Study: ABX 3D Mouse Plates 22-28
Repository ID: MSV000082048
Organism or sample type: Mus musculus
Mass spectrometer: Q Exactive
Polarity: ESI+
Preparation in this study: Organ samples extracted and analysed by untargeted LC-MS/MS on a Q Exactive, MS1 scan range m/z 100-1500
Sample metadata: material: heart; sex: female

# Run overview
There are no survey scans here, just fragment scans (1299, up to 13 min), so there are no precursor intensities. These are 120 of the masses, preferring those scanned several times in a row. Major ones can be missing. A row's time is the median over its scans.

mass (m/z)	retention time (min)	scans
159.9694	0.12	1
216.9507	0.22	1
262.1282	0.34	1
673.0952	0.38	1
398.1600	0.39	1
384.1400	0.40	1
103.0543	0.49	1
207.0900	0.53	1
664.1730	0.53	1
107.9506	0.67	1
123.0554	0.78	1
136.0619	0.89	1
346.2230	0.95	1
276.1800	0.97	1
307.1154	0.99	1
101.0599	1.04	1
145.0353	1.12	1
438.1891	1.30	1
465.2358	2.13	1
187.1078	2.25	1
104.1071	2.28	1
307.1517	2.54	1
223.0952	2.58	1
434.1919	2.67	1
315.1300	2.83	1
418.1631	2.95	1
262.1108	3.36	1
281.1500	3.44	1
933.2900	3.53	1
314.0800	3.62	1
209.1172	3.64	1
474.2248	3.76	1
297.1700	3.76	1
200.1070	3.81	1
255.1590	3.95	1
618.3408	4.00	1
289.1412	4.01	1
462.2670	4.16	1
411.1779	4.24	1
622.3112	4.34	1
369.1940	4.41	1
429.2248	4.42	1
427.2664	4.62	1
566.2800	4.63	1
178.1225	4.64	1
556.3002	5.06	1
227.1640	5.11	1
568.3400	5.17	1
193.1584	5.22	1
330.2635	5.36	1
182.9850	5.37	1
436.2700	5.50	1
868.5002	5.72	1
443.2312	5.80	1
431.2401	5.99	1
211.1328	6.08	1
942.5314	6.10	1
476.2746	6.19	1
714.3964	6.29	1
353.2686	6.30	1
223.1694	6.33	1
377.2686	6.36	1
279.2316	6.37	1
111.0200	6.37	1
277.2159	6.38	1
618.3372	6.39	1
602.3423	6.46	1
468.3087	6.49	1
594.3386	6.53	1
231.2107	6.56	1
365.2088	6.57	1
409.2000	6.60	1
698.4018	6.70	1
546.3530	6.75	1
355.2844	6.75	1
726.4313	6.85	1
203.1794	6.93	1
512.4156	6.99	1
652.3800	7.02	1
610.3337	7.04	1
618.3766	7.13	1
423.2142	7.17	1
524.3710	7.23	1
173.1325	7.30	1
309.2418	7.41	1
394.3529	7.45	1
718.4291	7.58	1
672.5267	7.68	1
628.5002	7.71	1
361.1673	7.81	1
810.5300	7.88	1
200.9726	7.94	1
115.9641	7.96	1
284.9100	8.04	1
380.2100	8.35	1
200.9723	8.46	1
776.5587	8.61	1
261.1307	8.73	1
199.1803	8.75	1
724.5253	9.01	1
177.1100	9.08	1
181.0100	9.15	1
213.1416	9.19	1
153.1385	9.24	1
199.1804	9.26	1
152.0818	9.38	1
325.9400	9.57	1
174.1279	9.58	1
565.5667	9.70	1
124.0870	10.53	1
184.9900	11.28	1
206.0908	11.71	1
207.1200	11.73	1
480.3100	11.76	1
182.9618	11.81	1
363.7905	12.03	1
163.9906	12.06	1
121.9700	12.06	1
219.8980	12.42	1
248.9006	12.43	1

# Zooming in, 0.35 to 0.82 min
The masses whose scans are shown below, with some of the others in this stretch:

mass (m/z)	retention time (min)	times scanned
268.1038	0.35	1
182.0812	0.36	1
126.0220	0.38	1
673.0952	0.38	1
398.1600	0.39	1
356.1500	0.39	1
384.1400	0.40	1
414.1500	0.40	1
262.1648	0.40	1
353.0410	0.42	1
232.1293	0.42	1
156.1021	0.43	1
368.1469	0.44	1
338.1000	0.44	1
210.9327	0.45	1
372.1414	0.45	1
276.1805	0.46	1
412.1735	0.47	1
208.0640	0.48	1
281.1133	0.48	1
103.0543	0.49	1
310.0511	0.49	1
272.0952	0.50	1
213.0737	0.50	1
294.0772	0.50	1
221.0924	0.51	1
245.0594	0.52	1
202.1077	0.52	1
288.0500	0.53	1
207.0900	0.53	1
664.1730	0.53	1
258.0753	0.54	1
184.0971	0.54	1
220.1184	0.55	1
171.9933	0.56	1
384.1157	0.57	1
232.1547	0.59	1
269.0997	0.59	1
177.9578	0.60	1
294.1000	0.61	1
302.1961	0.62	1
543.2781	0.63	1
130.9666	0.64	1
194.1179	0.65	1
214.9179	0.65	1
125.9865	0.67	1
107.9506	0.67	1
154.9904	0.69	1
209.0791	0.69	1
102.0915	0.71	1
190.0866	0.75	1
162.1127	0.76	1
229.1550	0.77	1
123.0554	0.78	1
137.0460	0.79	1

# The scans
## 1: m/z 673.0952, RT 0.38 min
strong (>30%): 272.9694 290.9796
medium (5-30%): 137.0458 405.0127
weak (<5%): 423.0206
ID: Reads as inorganic or metal-containing ion.

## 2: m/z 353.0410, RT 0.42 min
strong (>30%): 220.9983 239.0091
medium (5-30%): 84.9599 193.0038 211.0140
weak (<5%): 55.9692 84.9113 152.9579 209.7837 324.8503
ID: Candidate ion formulas, none certain: C12H14N2NaO7S+, score 0.60. Top candidate: [M+Na]+ of C12H14N2O7S. If C12H14N2NaO7S+: assigned product ions: 239.0091 C7H8N2NaO4S+, 220.9983 C7H6N2NaO3S+, 193.0038 C6H6N2NaO2S+. Losses from the precursor: C5H8O4 to 220.9983.

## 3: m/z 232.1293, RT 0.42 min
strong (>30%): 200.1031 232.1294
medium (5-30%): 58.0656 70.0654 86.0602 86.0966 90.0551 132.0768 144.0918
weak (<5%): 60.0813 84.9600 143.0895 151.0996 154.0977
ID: Fragments: 200.1031 C8H14N3O3+, 132.0768 C4H10N3O2+, 86.0602 C4H8NO+. C9H18N3O4+; most likely C9H17N3O4 as [M+H]+. No structure assigned. Likely class: Carboxylic acids and derivatives.

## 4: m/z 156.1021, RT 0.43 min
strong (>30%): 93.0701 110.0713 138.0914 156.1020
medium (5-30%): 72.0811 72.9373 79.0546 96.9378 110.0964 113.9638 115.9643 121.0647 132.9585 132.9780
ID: Losses from the precursor: H2O to 138.0914, H2O + NH3 to 121.0647, CH2O2 to 110.0964. Fragments with one fitting formula: 138.0914 C8H12NO+, 110.0964 C7H12N+, 110.0713 C5H8N3+, 93.0701 C7H9+, 79.0546 C6H7+.

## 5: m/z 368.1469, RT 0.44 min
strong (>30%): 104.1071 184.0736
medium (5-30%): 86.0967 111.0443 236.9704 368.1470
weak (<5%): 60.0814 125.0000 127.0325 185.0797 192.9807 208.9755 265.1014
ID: Ion formula probably C14H27NO8P+. This ion alone may not settle the call.

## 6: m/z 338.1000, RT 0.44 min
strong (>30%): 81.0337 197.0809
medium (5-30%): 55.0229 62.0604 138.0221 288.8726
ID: Fragments: 197.0809 C10H13O4+, 81.0337 C5H5O+, 62.0604 C2H8NO+. C12H21NO8P+; most likely C12H20NO8P as [M+H]+. No structure assigned.
Structure candidates for C12H20NO8P [M+H]+, most likely first: NCCOP(=O)(O)OCC(O)COC(=O)CCc1ccco1 (in silico), p=0.10; NCCOP(=O)(O)OCC(CO)OC(=O)CCc1ccco1 (in silico), p=0.06; other, p=0.84

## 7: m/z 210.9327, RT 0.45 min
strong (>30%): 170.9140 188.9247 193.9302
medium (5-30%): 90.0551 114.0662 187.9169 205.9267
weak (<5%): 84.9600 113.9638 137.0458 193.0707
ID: Reads as inorganic or metal-containing ion.

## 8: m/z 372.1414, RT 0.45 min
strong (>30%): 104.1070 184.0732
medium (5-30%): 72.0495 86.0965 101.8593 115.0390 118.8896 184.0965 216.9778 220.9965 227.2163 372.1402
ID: Assigned product ions: 184.0965 C9H14NO3+, 184.0732 C5H15NO4P+, 104.1070 C5H14NO+, 86.0965 C5H12N+. C13H27NO9P+; most likely C13H26NO9P as [M+H]+. No structure assigned.

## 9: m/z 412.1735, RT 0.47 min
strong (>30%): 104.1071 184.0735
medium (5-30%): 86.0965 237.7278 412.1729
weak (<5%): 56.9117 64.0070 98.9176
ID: Tentatively the lipid LPC 8:2;O2 (C16H30NO9P, [M+H]+).

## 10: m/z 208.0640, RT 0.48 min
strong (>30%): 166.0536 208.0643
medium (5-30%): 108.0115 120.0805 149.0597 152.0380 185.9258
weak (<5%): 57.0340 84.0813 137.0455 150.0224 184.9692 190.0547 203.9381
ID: Ion formula probably C7H14NO4S+. This ion alone may not settle the call.

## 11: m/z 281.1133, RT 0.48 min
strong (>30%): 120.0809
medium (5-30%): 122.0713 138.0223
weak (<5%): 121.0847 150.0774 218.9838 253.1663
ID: Tentatively H-phe-asp-oh, NC(Cc1ccccc1)C(=O)NC(CC(=O)O)C(=O)O or a related isomer (C13H16N2O5, [M+H]+). Likely class: Carboxylic acids and derivatives.

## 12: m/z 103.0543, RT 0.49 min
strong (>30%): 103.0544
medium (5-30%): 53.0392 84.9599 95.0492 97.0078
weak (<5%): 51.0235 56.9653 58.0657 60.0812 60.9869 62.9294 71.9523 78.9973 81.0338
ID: Composition C8H7+; not identified further. A better scan would help confirm this.

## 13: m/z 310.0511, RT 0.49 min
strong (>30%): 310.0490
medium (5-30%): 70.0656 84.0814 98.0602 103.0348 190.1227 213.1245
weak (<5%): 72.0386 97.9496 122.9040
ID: Fragments with one fitting formula: 98.0602 C5H8NO+, 84.0814 C5H10N+, 70.0656 C4H8N+.

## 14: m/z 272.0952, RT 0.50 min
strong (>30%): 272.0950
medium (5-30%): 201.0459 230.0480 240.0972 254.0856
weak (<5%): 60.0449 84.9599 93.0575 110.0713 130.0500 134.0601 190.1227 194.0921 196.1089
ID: Candidate ion formulas, none certain: C12H18NO4S+, score 0.36. Losses from the precursor: H2O to 254.0856, C3H6 to 230.0480. Fragments with one fitting formula: 130.0500 C5H8NO3+, 60.0449 C2H6NO+.

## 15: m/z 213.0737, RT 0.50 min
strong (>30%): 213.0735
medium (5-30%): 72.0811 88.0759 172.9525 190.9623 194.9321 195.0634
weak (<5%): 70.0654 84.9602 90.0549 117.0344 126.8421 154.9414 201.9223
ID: Losses from the precursor: H2O to 195.0634. Fragments with one fitting formula: 90.0549 C3H8NO2+, 70.0654 C4H8N+.

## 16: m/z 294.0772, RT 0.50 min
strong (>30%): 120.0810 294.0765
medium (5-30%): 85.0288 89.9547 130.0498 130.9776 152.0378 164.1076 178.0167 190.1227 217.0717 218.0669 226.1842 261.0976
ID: Fragments with one fitting formula: 130.0498 C5H8NO3+, 85.0288 C4H5O2+.

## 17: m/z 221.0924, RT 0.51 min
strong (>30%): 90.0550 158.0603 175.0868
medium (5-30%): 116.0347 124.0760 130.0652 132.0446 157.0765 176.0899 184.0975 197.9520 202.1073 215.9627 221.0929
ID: Fragment formulas: 175.0868 C10H11N2O+, 90.0550 C3H8NO2+. Tentatively Oxindolylalanine, NC(CC1C(=O)Nc2ccccc21)C(=O)O (C11H12N2O3, [M+H]+).
Structure candidates for C11H12N2O3 [M+H]+, most likely first: Oxindolylalanine, NC(CC1C(=O)Nc2ccccc21)C(=O)O, p=0.56; 2-(3-amino-2-oxo-3,4-dihydro-1H-quinolin-4-yl)acetic acid, NC1C(=O)Nc2ccccc2C1CC(=O)O, p=0.04; 2-amino-3-(3-hydroxyindol-3-yl)propanoic acid, NC(CC1(O)C=Nc2ccccc21)C(=O)O, p=0.04; O=C(O)C1CC2(O)c3ccccc3NC2N1, p=0.04; other, p=0.32

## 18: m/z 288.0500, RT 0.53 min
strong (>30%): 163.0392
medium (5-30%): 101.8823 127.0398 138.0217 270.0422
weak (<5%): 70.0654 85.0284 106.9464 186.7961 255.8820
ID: Ion formula probably C14H10NO6+. A better scan would help confirm this.

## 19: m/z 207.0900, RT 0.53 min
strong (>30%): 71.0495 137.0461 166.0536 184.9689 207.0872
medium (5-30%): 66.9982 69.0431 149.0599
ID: Fragment formulas: 137.0461 C5H5N4O+, 71.0495 C4H7O+. C9H11N4O2+; most likely C9H10N4O2 as [M+H]+. No structure assigned.

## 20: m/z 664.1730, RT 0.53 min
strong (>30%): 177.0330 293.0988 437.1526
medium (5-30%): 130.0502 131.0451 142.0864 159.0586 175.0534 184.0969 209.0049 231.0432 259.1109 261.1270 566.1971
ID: Losses from the precursor: H3PO4 to 566.1971. Fragments with one fitting formula: 142.0864 C7H12NO2+, 130.0502 C5H8NO3+.

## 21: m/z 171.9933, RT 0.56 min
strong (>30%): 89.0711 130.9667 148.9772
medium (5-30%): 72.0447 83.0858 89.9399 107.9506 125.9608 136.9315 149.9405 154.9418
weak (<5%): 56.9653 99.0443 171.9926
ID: Reads as inorganic or metal-containing ion.

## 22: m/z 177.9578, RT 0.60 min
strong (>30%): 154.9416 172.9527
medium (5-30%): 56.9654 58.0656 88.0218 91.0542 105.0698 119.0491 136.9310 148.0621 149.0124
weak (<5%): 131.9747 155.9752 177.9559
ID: Reads as inorganic or metal-containing ion.

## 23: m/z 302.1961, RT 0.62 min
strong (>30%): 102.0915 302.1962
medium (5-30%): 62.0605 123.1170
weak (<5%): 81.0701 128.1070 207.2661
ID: Assigned ions: 123.1170 C9H15+, 102.0915 C5H12NO+. Tentatively CC1(C)CC(OC(=O)CCC(=O)O)CC(C)(C)N1CCO (C15H27NO5, [M+H]+).
Structure candidates for C15H27NO5 [M+H]+, most likely first: CC1(C)CC(OC(=O)CCC(=O)O)CC(C)(C)N1CCO, p=0.65; CC1(C)CC(O)CC(C)(C)N1CCOC(=O)CCC(=O)O, p=0.05; CCON1C(C)(C)CC(OC(=O)CCC(=O)O)CC1(C)C, p=0.04; CC(O)N1C(C)(C)CC(OC(=O)CCC(=O)O)CC1(C)C, p=0.03; other, p=0.23

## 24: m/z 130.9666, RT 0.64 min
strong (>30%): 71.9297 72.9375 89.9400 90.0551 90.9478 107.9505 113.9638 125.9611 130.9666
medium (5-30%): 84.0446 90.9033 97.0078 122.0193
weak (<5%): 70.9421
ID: Reads as iron adduct ion (FeC2H5NO2+).

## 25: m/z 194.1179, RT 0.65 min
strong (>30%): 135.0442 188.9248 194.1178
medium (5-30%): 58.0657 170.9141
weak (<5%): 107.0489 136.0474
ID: Tentatively (4-carboxyphenyl)methyl-trimethylazanium, C[N+](C)(C)Cc1ccc(C(=O)O)cc1 or a related isomer (C11H16NO2, [M]+). Likely class: Benzene and substituted derivatives.
Structure candidates for C11H16NO2 [M]+, most likely first: (4-carboxyphenyl)methyl-trimethylazanium, C[N+](C)(C)Cc1ccc(C(=O)O)cc1, p=0.39; (3-carboxyphenyl)methyl-trimethylazanium, C[N+](C)(C)Cc1cccc(C(=O)O)c1, p=0.03; other, p=0.58

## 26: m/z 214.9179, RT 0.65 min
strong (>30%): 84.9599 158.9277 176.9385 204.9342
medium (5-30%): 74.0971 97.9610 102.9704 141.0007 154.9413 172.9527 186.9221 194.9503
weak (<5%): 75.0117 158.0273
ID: Reads as inorganic or metal-containing ion.

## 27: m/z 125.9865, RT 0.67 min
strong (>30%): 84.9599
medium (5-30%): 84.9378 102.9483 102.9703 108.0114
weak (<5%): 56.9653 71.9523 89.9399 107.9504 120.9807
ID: Reads as inorganic or metal-containing ion.

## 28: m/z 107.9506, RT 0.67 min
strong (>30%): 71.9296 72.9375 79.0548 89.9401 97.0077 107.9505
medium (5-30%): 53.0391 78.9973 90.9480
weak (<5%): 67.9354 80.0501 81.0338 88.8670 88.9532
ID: Reads as inorganic or metal-containing ion.

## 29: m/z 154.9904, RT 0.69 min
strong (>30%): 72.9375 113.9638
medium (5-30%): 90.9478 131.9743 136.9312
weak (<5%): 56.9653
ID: Reads as inorganic or metal-containing ion.

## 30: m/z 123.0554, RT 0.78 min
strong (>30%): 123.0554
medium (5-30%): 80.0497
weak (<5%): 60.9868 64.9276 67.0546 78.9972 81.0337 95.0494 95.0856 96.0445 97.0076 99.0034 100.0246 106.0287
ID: Fragments: 96.0445 C5H6NO+, 80.0497 C5H6N+, 67.0546 C5H7+. [M+H]+ of C6H6N2O, probably Nicotinamide, NC(=O)c1cccnc1. Likely class: Pyridines and derivatives.
Structure candidates for C6H6N2O [M+H]+, most likely first: Nicotinamide, NC(=O)c1cccnc1, p=0.90; other, p=0.10

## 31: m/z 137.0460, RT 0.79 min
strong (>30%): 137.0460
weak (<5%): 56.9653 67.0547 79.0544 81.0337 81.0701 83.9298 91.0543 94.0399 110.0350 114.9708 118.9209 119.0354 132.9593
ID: Assigned product ions: 119.0354 C5H3N4+, 110.0350 C4H4N3O+, 94.0399 C4H4N3+. C5H5N4O+; most likely C5H4N4O as [M+H]+. No structure assigned.

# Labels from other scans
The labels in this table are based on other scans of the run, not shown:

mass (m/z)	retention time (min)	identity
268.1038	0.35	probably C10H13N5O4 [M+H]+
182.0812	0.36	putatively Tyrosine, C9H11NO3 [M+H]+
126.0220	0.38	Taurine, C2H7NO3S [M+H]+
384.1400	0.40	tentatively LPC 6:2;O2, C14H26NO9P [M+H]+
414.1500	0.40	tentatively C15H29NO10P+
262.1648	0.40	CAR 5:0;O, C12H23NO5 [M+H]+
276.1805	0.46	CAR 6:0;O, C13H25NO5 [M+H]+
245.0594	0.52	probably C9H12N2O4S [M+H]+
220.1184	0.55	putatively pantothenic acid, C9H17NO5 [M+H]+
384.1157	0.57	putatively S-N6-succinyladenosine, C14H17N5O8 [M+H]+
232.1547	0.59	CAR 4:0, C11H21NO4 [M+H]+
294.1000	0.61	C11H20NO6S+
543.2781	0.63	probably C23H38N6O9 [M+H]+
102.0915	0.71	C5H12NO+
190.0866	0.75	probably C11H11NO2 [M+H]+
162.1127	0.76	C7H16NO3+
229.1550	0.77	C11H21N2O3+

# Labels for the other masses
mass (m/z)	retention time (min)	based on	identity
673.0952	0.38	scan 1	probably an inorganic or metal-containing ion
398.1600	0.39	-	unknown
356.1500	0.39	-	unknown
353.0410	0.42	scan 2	unknown
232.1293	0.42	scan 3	probably C9H17N3O4 [M+H]+
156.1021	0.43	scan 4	unknown
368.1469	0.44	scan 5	tentatively C14H27NO8P+
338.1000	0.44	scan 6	probably C12H20NO8P [M+H]+
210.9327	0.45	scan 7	probably an inorganic or metal-containing ion
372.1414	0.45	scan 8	probably C13H26NO9P [M+H]+
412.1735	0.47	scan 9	tentatively LPC 8:2;O2, C16H30NO9P [M+H]+
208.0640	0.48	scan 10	tentatively C7H14NO4S+
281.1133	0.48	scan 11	tentatively H-phe-asp-oh or an isomer, C13H16N2O5 [M+H]+
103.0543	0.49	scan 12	probably C8H7+
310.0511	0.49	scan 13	unknown
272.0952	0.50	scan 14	unknown
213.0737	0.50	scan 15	unknown
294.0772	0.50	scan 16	unknown
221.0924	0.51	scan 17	tentatively Oxindolylalanine, C11H12N2O3 [M+H]+
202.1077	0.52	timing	probably [M+H-H2O]+ of the molecule that gives 220.1184 (putatively pantothenic acid)
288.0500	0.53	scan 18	tentatively C14H10NO6+
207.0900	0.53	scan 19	probably C9H10N4O2 [M+H]+
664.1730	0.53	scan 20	unknown
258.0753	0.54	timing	probably [M+K]+ of the molecule that gives 220.1184 (putatively pantothenic acid)
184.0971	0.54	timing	probably [M+H-2H2O]+ of the molecule that gives 220.1184 (putatively pantothenic acid)
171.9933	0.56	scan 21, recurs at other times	probably an inorganic or metal-containing ion (perhaps background, or a peak's tail)
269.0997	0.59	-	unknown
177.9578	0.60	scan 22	probably an inorganic or metal-containing ion
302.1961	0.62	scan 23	tentatively CC1(C)CC(OC(=O)CCC(=O)O)CC(C)(C)N1CCO, C15H27NO5 [M+H]+, usually a lab contaminant
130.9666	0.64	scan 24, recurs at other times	probably an iron adduct ion (perhaps background, or a peak's tail)
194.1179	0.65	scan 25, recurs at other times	tentatively (4-carboxyphenyl)methyl-trimethylazanium or an isomer, C11H16NO2 [M]+, usually a lab contaminant (perhaps background, or a peak's tail)
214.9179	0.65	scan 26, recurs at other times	probably an inorganic or metal-containing ion (perhaps background, or a peak's tail)
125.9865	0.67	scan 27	probably an inorganic or metal-containing ion
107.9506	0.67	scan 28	probably an inorganic or metal-containing ion
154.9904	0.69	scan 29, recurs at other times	probably an inorganic or metal-containing ion (perhaps background, or a peak's tail)
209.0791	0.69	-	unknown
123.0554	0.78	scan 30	likely Nicotinamide, C6H6N2O [M+H]+
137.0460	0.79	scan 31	probably C5H4N4O [M+H]+

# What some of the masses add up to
- At 0.55 min, 4 masses probably come from one molecule, putatively pantothenic acid (C9H17NO5): 220.1184 [M+H]+, 258.0753 [M+K]+, 202.1077 [M+H-H2O]+ and 184.0971 [M+H-2H2O]+.